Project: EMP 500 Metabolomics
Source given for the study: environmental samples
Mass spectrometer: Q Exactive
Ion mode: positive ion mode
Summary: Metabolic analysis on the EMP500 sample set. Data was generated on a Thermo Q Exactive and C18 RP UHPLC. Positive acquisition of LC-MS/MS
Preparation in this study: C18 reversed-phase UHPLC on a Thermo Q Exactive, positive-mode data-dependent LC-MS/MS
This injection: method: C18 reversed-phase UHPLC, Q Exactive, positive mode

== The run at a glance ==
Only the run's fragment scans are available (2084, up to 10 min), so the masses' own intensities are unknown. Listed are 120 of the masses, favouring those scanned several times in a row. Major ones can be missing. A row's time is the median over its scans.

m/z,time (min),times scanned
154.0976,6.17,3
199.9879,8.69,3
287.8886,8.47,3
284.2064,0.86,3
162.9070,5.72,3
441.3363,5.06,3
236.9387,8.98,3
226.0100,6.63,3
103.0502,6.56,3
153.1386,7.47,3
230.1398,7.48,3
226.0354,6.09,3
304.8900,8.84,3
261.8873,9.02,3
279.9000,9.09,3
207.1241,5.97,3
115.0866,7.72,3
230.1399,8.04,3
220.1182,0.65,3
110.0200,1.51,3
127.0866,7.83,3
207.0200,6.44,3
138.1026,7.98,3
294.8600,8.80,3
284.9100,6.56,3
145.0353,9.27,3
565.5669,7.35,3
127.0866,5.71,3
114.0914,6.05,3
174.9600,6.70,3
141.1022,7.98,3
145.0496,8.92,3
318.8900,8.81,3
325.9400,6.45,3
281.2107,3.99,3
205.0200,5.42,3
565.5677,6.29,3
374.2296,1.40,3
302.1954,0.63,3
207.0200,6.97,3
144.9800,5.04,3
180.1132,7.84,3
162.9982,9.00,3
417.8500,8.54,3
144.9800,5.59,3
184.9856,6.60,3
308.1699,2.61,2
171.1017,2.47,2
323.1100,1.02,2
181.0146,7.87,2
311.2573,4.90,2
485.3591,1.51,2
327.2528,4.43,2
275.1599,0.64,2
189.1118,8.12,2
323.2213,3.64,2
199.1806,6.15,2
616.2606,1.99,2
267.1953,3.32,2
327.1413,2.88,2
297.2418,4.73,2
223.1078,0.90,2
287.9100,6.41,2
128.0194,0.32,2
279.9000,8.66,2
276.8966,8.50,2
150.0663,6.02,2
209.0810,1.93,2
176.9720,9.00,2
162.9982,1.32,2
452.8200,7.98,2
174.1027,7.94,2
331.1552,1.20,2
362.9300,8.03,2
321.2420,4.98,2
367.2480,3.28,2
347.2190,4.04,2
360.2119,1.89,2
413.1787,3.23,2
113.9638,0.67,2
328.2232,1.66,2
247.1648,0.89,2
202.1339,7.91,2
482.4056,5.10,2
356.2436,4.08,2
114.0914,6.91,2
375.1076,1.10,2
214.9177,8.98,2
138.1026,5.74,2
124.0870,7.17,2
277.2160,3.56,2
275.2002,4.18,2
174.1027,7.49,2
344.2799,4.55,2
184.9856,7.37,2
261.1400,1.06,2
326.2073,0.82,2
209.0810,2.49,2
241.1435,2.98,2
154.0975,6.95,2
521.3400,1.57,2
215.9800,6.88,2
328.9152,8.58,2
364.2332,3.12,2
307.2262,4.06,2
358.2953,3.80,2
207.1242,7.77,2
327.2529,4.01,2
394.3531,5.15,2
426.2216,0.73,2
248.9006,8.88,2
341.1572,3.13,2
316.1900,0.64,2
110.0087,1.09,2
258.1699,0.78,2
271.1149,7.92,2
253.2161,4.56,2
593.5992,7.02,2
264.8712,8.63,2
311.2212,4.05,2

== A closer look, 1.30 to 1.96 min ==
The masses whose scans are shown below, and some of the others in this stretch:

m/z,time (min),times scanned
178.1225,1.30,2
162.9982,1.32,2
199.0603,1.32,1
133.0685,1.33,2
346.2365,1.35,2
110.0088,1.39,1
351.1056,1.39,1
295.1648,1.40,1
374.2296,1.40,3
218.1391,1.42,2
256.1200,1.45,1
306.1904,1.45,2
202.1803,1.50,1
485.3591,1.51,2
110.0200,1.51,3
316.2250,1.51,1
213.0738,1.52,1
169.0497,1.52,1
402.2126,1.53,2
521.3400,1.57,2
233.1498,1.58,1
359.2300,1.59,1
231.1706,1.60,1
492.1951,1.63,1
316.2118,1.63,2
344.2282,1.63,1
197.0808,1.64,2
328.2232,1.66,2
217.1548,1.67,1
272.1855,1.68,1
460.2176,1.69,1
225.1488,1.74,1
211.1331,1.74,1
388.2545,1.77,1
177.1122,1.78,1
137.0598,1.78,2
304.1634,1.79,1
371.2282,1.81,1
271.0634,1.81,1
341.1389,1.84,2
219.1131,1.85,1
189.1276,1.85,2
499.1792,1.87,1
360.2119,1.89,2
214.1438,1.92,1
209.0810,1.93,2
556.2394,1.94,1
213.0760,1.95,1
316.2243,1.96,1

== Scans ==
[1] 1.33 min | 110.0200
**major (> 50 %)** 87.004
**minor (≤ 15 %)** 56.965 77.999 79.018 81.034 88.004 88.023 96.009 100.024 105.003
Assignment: Reads as inorganic or metal-containing ion.

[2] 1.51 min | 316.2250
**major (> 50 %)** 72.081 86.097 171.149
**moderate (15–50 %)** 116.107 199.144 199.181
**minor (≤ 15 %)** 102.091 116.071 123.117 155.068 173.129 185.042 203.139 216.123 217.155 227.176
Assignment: Likely formula C15H29N3O4 ([M+H]+, ion C15H30N3O4+).
Peaks: 72.081 C4H10N+; 86.097 C5H12N+; 102.091 C5H12NO+; 116.071 C5H10NO2+; 116.107 C6H14NO+; 123.117 C9H15+; 171.149 C9H19N2O+; 173.129 C8H17N2O2+; 199.144 C10H19N2O2+; 199.181 C11H23N2O+; 203.139 C9H19N2O3+; 216.123 C10H18NO4+; 217.155 C10H21N2O3+ (loss of C5H9NO); 227.176 C12H23N2O2+ (loss of C3H7NO2)

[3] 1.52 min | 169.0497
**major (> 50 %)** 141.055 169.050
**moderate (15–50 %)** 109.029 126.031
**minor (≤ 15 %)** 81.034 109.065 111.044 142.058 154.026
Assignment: Likely formula C8H8O4 ([M+H]+, ion C8H9O4+).
Peaks: 81.034 C5H5O+ (loss of C3H4O3); 109.029 C6H5O2+ (loss of C2H4O2); 111.044 C6H7O2+ (loss of C2H2O2); 126.031 C6H6O3+•; 141.055 C7H9O3+ (loss of CO); 169.050 C8H9O4+ precursor

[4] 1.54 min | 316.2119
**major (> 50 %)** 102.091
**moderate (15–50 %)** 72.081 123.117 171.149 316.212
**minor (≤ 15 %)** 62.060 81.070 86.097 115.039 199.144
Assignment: Likely formula C16H29NO5 ([M+H]+, ion C16H30NO5+). Likely class: Fatty Acyls.
Structure candidates for C16H29NO5 [M+H]+, most likely first: COC(=O)CCC(=O)OCCN1C(C)(C)CC(O)CC1(C)C, p=10%; CC1(C)CC(OC(=O)CCCC(=O)O)CC(C)(C)N1CCO (in silico), p=4%; COC(=O)CCC(=O)OC1CC(C)(C)N(CCO)C(C)(C)C1 (in silico), p=4%; something else, p=82%
Peaks: 62.060 C2H8NO+; 72.081 C4H10N+; 81.070 C6H9+; 86.097 C5H12N+; 102.091 C5H12NO+; 115.039 C5H7O3+; 123.117 C9H15+; 316.212 C16H30NO5+ precursor

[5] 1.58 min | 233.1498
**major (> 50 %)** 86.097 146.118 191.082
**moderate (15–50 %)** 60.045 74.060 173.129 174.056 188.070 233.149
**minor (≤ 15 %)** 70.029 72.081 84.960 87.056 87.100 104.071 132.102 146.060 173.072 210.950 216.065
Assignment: Likely formula C10H20N2O4 ([M+H]+, ion C10H21N2O4+). Likely class: Carboxylic acids and derivatives.
Peaks: 60.045 C2H6NO+; 70.029 C3H4NO+; 72.081 C4H10N+; 74.060 C3H8NO+; 86.097 C5H12N+; 87.056 C3H7N2O+; 104.071 C4H10NO2+; 132.102 C6H14NO2+; 146.118 C7H16NO2+ (loss of C3H5NO2); 173.129 C8H17N2O2+ (loss of C2H4O2); 233.149 C10H21N2O4+ precursor

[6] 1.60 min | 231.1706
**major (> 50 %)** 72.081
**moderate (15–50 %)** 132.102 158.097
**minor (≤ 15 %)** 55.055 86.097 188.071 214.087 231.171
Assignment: Likely formula C11H22N2O3 ([M+H]+, ion C11H23N2O3+). Likely class: Carboxylic acids and derivatives.
Structure candidates for C11H22N2O3 [M+H]+, most likely first: Valylleucine, CC(C)CC(NC(=O)C(N)C(C)C)C(=O)O, p=18%; ValylIsoleucine, CCC(C)C(NC(=O)C(N)C(C)C)C(=O)O, p=6%; something else, p=76%
Peaks: 55.055 C4H7+; 72.081 C4H10N+; 86.097 C5H12N+; 132.102 C6H14NO2+ (loss of C5H9NO); 231.171 C11H23N2O3+ precursor

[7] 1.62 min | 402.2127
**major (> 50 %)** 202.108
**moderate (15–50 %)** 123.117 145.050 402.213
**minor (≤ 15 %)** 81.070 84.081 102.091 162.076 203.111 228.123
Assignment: Likely formula C19H31NO8 ([M+H]+, ion C19H32NO8+). Likely class: Carboxylic acids and derivatives.
Structure candidates for C19H31NO8 [M+H]+, most likely first: CC1(C)CC(OC(=O)CCC(=O)O)CC(C)(C)N1CCOC(=O)CCC(=O)O (in silico), p=22%; something else, p=78%
Peaks: 81.070 C6H9+; 84.081 C5H10N+; 102.091 C5H12NO+; 123.117 C9H15+; 145.050 C6H9O4+; 162.076 C6H12NO4+; 202.108 C9H16NO4+; 228.123 C11H18NO4+; 402.213 C19H32NO8+ precursor

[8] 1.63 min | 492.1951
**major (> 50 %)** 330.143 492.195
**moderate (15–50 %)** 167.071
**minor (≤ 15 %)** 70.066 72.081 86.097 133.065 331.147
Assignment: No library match. No confident formula. Losses from the precursor: C6H10O5 to 330.143. Fragments with one fitting formula: 86.097 C5H12N+.

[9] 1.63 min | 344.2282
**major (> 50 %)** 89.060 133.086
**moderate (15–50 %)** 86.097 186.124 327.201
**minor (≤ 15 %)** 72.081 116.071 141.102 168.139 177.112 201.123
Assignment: C14H30O8, seen as [M+NH4]+; assigned to heptaethylene glycol, OCCOCCOCCOCCOCCOCCOCCO. Likely class: Organooxygen compounds.
Structure candidates for C14H30O8 [M+NH4]+, most likely first: heptaethylene glycol, OCCOCCOCCOCCOCCOCCOCCO, p=93%; something else, p=7%
Peaks: 89.060 C4H9O2+ (*CCOCCO); 133.086 C6H13O3+ (*CCOCCOCCO); 168.139 C10H18NO+; 177.112 C8H17O4+ (*CCOCCOCCOCCO); 327.201 C14H31O8+ (loss of NH3)

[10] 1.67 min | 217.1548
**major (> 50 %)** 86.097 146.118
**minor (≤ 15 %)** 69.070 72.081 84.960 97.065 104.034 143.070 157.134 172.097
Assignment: Likely formula C10H20N2O3 ([M+H]+, ion C10H21N2O3+). Likely class: Carboxylic acids and derivatives.
Peaks: 69.070 C5H9+; 72.081 C4H10N+; 86.097 C5H12N+; 97.065 C6H9O+; 104.034 C3H6NO3+; 143.070 C7H11O3+ (loss of C3H10N2); 146.118 C7H16NO2+ (loss of C3H5NO); 157.134 C8H17N2O+ (loss of C2H4O2); 172.097 C8H14NO3+ (loss of C2H7N)

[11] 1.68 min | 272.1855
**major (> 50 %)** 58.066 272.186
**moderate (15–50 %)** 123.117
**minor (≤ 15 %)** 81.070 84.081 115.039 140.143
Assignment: Likely formula C14H25NO4 ([M+H]+, ion C14H26NO4+). Likely class: Fatty Acyls.
Structure candidates for C14H25NO4 [M+H]+, most likely first: COC(=O)CCC(=O)OC1CC(C)(C)NC(C)(C)C1, p=25%; CC1(C)CC(OC(=O)CCCC(=O)O)CC(C)(C)N1, p=23%; CC(CC(=O)OC1CC(C)(C)NC(C)(C)C1)C(=O)O, p=4%; something else, p=48%
Peaks: 58.066 C3H8N+; 81.070 C6H9+; 84.081 C5H10N+; 115.039 C5H7O3+; 123.117 C9H15+; 140.143 C9H18N+; 272.186 C14H26NO4+ precursor

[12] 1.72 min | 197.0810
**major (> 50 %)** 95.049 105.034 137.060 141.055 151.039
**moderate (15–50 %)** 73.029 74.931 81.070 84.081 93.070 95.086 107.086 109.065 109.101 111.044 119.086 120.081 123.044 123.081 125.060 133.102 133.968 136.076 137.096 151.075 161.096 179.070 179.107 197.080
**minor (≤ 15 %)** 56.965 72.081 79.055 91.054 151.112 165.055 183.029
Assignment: Formula only (level 4): ion C10H13O4+; adduct uncertain.
Peaks: 73.029 C3H5O2+; 79.055 C6H7+; 81.070 C6H9+; 91.054 C7H7+; 93.070 C7H9+; 95.049 C6H7O+; 95.086 C7H11+; 105.034 C7H5O+ (loss of C3H8O3); 107.086 C8H11+ (loss of C2H2O4); 109.065 C7H9O+ (loss of C3H4O3); 109.101 C8H13+ (loss of C2O4); 111.044 C6H7O2+ (loss of C4H6O2); 119.086 C9H11+ (loss of CH2O4); 123.044 C7H7O2+ (loss of C3H6O2); 123.081 C8H11O+ (loss of C2H2O3); 125.060 C7H9O2+ (loss of C3H4O2); 137.060 C8H9O2+ (loss of C2H4O2); 141.055 C7H9O3+ (loss of C3H4O); 151.039 C8H7O3+ (loss of C2H6O); 151.075 C9H11O2+ (loss of CH2O2); 165.055 C9H9O3+ (loss of CH4O); 179.070 C10H11O3+ (loss of H2O); 197.080 C10H13O4+ precursor

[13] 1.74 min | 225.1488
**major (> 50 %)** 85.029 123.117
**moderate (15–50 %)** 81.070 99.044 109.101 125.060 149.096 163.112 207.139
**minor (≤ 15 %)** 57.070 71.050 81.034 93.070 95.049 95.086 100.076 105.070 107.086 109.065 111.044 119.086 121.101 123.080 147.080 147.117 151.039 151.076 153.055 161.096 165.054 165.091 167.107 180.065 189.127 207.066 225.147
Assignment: Composition C13H21O3+; not identified further.
Peaks: 57.070 C4H9+; 71.050 C4H7O+; 81.034 C5H5O+; 81.070 C6H9+; 85.029 C4H5O2+; 93.070 C7H9+; 95.049 C6H7O+; 95.086 C7H11+; 99.044 C5H7O2+; 105.070 C8H9+; 107.086 C8H11+; 109.065 C7H9O+; 109.101 C8H13+; 111.044 C6H7O2+; 119.086 C9H11+; 121.101 C9H13+; 123.080 C8H11O+; 123.117 C9H15+; 125.060 C7H9O2+; 147.080 C10H11O+; 147.117 C11H15+ (loss of C2H6O3); 149.096 C10H13O+ (loss of C3H8O2); 151.076 C9H11O2+ (loss of C4H10O); 153.055 C8H9O3+ (loss of C5H12); 161.096 C11H13O+; 163.112 C11H15O+ (loss of C2H6O2); 165.091 C10H13O2+ (loss of C3H8O); 167.107 C10H15O2+ (loss of C3H6O); 189.127 C13H17O+ (loss of 2 H2O); 207.139 C13H19O2+ (loss of H2O); 225.147 C13H21O3+ precursor

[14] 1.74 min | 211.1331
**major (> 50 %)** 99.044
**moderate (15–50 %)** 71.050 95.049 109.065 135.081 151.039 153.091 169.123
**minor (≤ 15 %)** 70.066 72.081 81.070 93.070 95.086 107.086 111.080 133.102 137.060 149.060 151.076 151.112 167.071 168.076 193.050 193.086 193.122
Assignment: Composition C12H19O3+; not identified further.
Peaks: 71.050 C4H7O+; 81.070 C6H9+; 93.070 C7H9+; 95.049 C6H7O+; 95.086 C7H11+; 99.044 C5H7O2+; 107.086 C8H11+; 109.065 C7H9O+; 111.080 C7H11O+; 133.102 C10H13+ (loss of C2H6O3); 135.081 C9H11O+ (loss of C3H8O2); 137.060 C8H9O2+ (loss of C4H10O); 149.060 C9H9O2+; 151.076 C9H11O2+ (loss of C3H8O); 151.112 C10H15O+ (loss of C2H4O2); 153.091 C9H13O2+ (loss of C3H6O); 167.071 C9H11O3+ (loss of C3H8); 169.123 C10H17O2+ (loss of C2H2O); 193.122 C12H17O2+ (loss of H2O)

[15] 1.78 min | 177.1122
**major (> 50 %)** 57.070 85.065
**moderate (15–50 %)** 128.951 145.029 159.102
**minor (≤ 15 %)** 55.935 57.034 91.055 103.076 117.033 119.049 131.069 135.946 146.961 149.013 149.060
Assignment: Likely formula C8H16O4 ([M+H]+, ion C8H17O4+).
Structure candidates for C8H16O4 [M+H]+, most likely first: pentanoic acid 2,3-dihydroxy-propyl ester, CCCCC(=O)OCC(O)CO, p=26%; 1,3-dihydroxypropan-2-yl 3-methylbutanoate, CC(C)CC(=O)OC(CO)CO, p=19%; 3-(3-methylbutyryl)-glycerol, CC(C)CC(=O)OCC(O)CO, p=7%; 1,3-dihydroxypropan-2-yl 2-methylbutanoate, CCC(C)C(=O)OC(CO)CO, p=4%; something else, p=44%
Peaks: 57.034 C3H5O+; 57.070 C4H9+; 85.065 C5H9O+ (loss of C3H8O3); 91.055 C7H7+; 103.076 C5H11O2+ (loss of C3H6O2); 159.102 C8H15O3+ (loss of H2O)

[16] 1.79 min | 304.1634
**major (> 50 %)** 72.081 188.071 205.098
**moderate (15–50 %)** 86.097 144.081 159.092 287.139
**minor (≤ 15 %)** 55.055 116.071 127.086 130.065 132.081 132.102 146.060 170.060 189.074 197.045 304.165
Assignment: Val-trp, C16H21N3O3, [M+H]+, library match (level 2). SMILES C(c1c[nH]c2ccccc12)C(NC(=O)C(N)C(C)C)C(=O)O Regioisomers cannot be ruled out by MS2. (Organic acids and derivatives > Carboxylic acids and derivatives).
Peaks: 55.055 C4H7+; 72.081 C4H10N+ valine immonium; 86.097 C5H12N+; 116.071 C5H10NO2+; 127.086 C6H11N2O+; 130.065 C9H8N+ indolylmethyl (quinolinium); 132.081 C9H10N+ (*Cc1c[nH]c2ccccc12); 144.081 C10H10N+; 146.060 C9H8NO+; 159.092 C10H11N2+ tryptophan immonium; 170.060 C11H8NO+; 188.071 C11H10NO2+ (*C(Cc1c[nH]c2ccccc12)C(=O)O); 205.098 C11H13N2O2+ (*NC(Cc1c[nH]c2ccccc12)C(=O)O); 287.139 C16H19N2O3+ (loss of NH3); 304.165 C16H22N3O3+ precursor

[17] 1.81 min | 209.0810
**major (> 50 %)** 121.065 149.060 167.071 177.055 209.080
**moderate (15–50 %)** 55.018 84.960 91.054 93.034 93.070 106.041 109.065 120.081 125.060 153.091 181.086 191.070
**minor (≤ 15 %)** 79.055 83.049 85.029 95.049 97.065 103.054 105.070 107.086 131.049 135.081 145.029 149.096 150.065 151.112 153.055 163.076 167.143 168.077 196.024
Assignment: Precursor ion composition C11H13O4+; no structure assigned.
Peaks: 55.018 C3H3O+; 79.055 C6H7+; 83.049 C5H7O+; 85.029 C4H5O2+; 91.054 C7H7+; 93.034 C6H5O+; 93.070 C7H9+; 95.049 C6H7O+; 97.065 C6H9O+; 103.054 C8H7+; 105.070 C8H9+; 106.041 C7H6O+•; 107.086 C8H11+; 109.065 C7H9O+; 121.065 C8H9O+ (loss of C3H4O3); 125.060 C7H9O2+ (loss of C4H4O2); 131.049 C9H7O+ (loss of C2H6O3); 135.081 C9H11O+ (loss of C2H2O3); 145.029 C9H5O2+; 149.060 C9H9O2+ (loss of C2H4O2); 153.055 C8H9O3+ (loss of C3H4O); 153.091 C9H13O2+ (loss of C2O2); 163.076 C10H11O2+ (loss of CH2O2); 167.071 C9H11O3+ (loss of C2H2O); 177.055 C10H9O3+ (loss of CH4O); 181.086 C10H13O3+ (loss of CO); 191.070 C11H11O3+ (loss of H2O); 209.080 C11H13O4+ precursor

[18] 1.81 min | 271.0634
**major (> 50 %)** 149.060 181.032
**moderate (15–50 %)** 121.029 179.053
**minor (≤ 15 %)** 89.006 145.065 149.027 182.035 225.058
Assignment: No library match. Candidate ion formulas, none certain: C12H15O5S+ 0.86. The first would be C12H14O5S as [M+H]+. Assuming C12H15O5S+: fragments: 225.058 C11H13O3S+, 181.032 C9H9O2S+, 179.053 C10H11OS+, 149.060 C9H9O2+, 149.027 C5H9O3S+, 145.065 C10H9O+, 121.029 C7H5O2+, 89.006 C3H5OS+.

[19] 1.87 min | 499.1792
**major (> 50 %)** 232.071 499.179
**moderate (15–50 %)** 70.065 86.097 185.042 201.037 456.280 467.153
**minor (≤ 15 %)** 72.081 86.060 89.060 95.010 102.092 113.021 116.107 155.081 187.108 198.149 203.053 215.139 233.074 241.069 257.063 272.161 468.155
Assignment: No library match. No confident formula. Losses from the precursor: CH4O to 467.153. Fragments with one fitting formula: 89.060 C4H9O2+, 86.097 C5H12N+, 86.060 C4H8NO+, 72.081 C4H10N+, 70.065 C4H8N+.

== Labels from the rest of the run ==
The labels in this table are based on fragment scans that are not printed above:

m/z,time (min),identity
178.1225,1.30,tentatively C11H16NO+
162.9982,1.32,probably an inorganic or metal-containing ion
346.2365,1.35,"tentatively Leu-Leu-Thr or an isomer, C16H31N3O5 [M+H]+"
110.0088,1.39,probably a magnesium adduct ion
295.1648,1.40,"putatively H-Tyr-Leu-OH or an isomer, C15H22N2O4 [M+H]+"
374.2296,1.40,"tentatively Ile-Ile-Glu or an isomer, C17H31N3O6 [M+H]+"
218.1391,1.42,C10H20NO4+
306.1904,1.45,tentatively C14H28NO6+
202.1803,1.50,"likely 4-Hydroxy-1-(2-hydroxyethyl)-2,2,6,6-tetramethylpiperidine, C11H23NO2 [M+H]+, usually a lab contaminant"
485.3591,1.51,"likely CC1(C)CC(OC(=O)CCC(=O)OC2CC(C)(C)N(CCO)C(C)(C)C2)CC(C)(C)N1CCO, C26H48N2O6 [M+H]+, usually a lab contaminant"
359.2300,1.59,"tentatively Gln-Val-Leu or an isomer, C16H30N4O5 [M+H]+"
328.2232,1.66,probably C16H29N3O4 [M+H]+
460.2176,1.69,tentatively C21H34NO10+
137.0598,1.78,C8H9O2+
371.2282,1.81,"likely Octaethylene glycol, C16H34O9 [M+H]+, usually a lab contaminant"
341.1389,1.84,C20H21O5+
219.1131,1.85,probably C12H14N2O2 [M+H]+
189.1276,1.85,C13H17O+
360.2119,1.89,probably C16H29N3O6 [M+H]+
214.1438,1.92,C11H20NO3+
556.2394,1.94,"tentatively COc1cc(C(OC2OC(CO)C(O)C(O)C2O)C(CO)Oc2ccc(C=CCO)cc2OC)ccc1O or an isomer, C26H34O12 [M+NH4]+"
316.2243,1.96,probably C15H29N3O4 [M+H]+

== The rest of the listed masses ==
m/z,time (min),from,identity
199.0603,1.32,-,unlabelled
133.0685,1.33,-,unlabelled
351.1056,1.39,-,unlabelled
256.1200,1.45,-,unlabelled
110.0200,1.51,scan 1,probably an inorganic or metal-containing ion
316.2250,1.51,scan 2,probably C15H29N3O4 [M+H]+
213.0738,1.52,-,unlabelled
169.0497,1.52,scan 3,probably C8H8O4 [M+H]+
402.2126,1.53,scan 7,probably C19H31NO8 [M+H]+
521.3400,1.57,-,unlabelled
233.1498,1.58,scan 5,probably C10H20N2O4 [M+H]+
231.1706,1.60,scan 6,probably C11H22N2O3 [M+H]+
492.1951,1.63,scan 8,unlabelled
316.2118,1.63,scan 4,probably C16H29NO5 [M+H]+
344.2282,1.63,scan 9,"heptaethylene glycol, C14H30O8 [M+NH4]+, usually a lab contaminant"
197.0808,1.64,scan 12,C10H13O4+
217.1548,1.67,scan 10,probably C10H20N2O3 [M+H]+
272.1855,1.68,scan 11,probably C14H25NO4 [M+H]+
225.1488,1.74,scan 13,C13H21O3+
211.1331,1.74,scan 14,C12H19O3+
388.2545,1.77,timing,"probably [M+NH4]+ of the molecule that gives 371.2282 (likely Octaethylene glycol), usually a lab contaminant"
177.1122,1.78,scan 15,probably C8H16O4 [M+H]+
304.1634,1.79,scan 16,"putatively Val-trp, C16H21N3O3 [M+H]+"
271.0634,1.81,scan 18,unlabelled
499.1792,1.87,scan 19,unlabelled
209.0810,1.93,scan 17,C11H13O4+
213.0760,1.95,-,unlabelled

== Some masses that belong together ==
- At 1.81 min, 2 masses probably come from one molecule, likely Octaethylene glycol (C16H34O9), usually a lab contaminant: 371.2282 [M+H]+ and 388.2545 [M+NH4]+.